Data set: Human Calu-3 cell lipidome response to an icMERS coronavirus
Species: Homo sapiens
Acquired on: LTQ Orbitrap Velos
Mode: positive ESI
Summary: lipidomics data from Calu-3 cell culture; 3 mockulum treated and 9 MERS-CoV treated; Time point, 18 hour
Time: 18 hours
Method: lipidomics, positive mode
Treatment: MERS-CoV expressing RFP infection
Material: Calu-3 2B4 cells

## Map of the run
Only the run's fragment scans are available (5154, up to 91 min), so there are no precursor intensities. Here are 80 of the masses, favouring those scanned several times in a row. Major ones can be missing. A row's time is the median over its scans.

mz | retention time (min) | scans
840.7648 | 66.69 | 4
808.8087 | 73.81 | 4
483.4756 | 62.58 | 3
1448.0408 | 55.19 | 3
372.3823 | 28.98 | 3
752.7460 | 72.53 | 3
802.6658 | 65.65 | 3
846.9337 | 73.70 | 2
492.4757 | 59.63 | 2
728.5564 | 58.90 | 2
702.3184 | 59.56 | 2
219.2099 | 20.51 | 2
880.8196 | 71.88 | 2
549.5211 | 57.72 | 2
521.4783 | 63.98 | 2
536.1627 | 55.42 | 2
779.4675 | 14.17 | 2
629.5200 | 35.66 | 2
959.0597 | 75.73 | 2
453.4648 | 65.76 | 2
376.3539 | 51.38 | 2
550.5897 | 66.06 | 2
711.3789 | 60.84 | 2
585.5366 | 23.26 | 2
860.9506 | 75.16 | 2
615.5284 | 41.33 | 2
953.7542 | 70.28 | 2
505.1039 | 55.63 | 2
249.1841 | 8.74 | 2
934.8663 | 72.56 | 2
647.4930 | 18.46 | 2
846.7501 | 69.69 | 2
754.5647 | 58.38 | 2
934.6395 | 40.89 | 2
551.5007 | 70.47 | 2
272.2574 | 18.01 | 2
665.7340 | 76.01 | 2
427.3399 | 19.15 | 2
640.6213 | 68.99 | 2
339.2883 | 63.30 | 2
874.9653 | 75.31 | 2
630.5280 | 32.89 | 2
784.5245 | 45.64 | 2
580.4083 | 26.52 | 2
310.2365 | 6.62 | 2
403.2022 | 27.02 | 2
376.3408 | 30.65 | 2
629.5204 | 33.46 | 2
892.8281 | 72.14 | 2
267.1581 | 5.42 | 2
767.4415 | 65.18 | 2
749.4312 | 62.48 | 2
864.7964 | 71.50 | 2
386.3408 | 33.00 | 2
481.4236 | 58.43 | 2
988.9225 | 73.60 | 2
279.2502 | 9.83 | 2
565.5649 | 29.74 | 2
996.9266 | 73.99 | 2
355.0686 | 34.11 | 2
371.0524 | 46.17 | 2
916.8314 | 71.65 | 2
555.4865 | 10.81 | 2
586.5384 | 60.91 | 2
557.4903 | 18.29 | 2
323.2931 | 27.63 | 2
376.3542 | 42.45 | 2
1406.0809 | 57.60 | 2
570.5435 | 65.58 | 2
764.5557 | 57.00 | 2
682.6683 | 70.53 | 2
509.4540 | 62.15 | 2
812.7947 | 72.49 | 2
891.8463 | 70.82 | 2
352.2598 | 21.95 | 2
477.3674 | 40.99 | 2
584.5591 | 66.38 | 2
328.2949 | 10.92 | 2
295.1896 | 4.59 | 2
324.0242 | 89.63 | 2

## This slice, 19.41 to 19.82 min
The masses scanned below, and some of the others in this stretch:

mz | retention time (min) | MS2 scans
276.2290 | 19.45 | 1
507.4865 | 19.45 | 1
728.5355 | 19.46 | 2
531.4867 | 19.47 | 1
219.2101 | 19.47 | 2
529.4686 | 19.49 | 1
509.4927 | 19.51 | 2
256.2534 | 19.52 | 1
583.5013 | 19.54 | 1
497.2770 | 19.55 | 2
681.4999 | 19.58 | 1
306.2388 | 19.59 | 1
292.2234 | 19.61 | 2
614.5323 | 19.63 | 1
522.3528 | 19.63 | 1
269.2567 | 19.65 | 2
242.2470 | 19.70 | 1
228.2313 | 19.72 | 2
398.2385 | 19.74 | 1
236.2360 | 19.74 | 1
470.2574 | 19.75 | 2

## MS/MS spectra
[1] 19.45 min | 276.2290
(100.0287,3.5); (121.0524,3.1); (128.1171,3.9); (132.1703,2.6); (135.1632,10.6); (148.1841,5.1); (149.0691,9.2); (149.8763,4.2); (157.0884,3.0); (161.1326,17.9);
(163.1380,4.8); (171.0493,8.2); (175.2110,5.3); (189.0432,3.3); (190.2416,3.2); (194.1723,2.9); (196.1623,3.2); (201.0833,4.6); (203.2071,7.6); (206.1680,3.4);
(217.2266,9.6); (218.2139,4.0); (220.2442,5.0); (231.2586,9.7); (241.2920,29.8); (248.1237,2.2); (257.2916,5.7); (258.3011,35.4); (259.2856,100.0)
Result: The ion is C16H31NNaO+. Another ion of the same compound would help confirm this. Much of the strong signal is not assigned to this ion.

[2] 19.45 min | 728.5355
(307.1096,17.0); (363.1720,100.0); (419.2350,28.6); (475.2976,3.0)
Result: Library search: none. Formula candidates: C44H75NO5P+, score 0.29.

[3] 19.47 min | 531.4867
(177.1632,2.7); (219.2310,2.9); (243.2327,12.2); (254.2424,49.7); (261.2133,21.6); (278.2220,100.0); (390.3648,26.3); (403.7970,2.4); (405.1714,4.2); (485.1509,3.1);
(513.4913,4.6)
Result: Ion formula probably C34H63N2O2+. This scan alone may not settle the call.

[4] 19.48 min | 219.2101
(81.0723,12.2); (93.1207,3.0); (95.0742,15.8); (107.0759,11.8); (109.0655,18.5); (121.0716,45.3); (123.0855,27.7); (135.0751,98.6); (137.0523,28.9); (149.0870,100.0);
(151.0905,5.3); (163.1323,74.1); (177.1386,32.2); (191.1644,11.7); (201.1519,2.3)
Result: The ion is C16H27+. This scan alone may not settle the call. Much of the strong signal is not assigned to this ion.

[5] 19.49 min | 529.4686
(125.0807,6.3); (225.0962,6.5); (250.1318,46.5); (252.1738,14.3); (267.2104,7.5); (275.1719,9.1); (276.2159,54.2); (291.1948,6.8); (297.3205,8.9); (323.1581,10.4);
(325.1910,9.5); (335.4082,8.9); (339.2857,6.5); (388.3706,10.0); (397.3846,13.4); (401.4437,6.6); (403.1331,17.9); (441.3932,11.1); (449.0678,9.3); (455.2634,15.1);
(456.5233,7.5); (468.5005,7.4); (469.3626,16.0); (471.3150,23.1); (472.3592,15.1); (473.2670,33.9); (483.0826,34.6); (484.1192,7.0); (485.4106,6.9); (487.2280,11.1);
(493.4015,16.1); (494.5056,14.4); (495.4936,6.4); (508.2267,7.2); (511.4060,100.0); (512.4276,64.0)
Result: Ion formula probably C32H62N2NaO2+. Another ion of the same compound would help confirm this.

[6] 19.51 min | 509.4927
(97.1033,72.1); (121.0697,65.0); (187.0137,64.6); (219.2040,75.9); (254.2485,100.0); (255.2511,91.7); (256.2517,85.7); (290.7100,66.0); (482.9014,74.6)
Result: Ion formula probably C32H63N2O2+. What was isolated is the M+2 isotope of that ion.

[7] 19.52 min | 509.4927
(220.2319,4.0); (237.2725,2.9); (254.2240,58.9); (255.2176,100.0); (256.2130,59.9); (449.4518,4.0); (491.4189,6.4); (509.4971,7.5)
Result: Ion formula probably C32H63N2O2+. What was isolated is the M+2 isotope of that ion.

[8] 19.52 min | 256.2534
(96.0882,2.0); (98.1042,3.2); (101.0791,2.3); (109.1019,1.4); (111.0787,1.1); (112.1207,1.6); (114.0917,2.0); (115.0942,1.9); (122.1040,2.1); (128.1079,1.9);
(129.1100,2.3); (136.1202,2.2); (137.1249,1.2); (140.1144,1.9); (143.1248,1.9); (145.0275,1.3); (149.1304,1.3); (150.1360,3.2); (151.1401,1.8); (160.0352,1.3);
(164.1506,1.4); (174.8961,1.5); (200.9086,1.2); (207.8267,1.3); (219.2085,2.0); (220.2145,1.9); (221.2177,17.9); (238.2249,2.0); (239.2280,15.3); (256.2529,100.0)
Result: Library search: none. No confident formula. Precursor loses NH3 to 239.2280, H2O + NH3 to 221.2177.

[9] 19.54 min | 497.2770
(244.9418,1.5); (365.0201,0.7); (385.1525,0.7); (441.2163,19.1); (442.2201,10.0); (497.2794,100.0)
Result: Tentatively bis(2,4-ditert-butylphenyl) hydrogen phosphate, CC(C)(C)c1ccc(OP(=O)(O)Oc2ccc(C(C)(C)C)cc2C(C)(C)C)c(C(C)(C)C)c1 (C28H43O4P, [M+Na]+). (p = 0.54). Likely class: Organic phosphoric acids and derivatives. Another ion of the same compound would help confirm this.
Assigned peaks: 497.2794 = C28H43NaO4P+ precursor; 441.2163 = C24H35NaO4P+

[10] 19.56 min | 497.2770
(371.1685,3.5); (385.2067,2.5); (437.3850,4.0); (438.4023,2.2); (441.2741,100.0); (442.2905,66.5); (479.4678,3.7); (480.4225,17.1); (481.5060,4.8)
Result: The ion is C28H43NaO4P+. Another ion of the same compound would help confirm this. Much of the strong signal is not assigned to this ion.

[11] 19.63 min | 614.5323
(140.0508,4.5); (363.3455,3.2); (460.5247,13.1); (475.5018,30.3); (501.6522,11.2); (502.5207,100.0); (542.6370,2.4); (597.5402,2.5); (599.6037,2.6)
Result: Ion formula probably C36H72NO6+. This scan alone may not settle the call.

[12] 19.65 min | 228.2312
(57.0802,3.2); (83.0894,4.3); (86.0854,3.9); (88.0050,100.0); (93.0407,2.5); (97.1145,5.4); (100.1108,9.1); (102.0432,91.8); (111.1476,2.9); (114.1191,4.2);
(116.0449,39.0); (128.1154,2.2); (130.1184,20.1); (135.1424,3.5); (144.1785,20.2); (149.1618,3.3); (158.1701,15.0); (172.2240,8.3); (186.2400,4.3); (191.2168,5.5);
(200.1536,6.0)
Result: Ion formula probably C14H30NO+. Much of the strong signal is not assigned to this ion.

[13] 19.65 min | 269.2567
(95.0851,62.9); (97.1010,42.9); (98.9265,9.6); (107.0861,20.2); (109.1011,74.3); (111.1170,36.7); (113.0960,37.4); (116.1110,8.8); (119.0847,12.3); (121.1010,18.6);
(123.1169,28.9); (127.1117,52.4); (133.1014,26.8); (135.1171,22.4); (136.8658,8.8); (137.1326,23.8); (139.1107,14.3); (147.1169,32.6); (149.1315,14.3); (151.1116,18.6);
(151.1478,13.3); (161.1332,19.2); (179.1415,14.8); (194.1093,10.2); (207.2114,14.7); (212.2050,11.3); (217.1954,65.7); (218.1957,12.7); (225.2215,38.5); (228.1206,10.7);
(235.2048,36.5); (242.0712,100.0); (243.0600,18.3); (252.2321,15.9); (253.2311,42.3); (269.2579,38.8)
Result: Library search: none. No confident formula. Precursor loses NH3 to 252.2321. Small ions: 151.1478 C11H19+, 109.1011 C8H13+, 97.1010 C7H13+, 95.0851 C7H11+.

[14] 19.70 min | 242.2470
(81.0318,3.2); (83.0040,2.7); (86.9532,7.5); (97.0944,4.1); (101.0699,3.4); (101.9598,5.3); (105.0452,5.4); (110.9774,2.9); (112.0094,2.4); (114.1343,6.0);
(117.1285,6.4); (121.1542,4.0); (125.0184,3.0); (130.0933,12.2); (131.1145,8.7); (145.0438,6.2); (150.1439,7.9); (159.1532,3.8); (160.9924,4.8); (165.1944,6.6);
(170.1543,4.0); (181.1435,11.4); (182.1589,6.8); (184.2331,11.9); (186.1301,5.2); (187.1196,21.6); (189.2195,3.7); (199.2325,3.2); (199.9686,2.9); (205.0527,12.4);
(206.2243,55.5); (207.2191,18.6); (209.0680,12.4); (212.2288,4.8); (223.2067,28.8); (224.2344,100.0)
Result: Ion formula probably C15H32NO+.

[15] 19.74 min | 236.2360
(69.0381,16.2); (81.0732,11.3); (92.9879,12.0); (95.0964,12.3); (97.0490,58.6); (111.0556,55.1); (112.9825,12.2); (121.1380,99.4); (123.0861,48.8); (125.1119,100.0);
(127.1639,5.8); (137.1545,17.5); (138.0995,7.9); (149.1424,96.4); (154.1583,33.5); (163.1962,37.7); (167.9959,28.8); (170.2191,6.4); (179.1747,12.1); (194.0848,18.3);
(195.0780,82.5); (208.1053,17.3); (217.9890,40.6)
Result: Ion formula probably C16H30N+. This scan alone may not settle the call. Much of the strong signal is not assigned to this ion.

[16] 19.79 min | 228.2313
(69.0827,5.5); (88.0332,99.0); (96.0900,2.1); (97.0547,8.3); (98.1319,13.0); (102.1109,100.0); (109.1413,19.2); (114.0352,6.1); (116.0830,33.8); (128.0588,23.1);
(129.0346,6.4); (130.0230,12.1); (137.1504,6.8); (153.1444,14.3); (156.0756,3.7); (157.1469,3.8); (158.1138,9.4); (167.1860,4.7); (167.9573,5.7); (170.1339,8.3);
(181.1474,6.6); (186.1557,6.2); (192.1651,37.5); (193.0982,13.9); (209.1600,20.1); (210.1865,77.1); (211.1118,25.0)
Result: Ion formula probably C14H30NO+. Much of the strong signal is not assigned to this ion.

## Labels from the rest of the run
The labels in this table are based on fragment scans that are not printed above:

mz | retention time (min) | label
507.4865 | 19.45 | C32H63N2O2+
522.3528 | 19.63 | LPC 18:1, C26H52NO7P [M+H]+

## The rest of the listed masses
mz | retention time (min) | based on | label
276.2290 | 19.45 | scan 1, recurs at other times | probably C16H31NNaO+ (the spectrum may be mixed) (perhaps background, or a peak's tail)
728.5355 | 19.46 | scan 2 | no label
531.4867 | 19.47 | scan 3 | tentatively C34H63N2O2+
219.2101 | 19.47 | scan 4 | probably C16H27+ (the spectrum may be mixed)
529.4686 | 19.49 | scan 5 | tentatively C32H62N2NaO2+
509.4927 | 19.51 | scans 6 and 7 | perhaps an isotope peak of C32H63N2O2+
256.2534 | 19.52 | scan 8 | no label
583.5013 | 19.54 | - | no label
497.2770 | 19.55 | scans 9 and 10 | tentatively bis(2,4-ditert-butylphenyl) hydrogen phosphate, C28H43O4P [M+Na]+, usually a lab contaminant
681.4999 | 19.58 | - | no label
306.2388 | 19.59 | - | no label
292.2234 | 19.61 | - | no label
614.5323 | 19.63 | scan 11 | tentatively C36H72NO6+
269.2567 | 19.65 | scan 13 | no label
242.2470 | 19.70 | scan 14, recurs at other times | tentatively C15H32NO+ (perhaps background, or a peak's tail)
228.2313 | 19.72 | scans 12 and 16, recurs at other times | tentatively C14H30NO+ (the spectrum may be mixed) (perhaps background, or a peak's tail)
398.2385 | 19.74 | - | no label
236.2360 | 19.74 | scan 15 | tentatively C16H30N+ (the spectrum may be mixed)
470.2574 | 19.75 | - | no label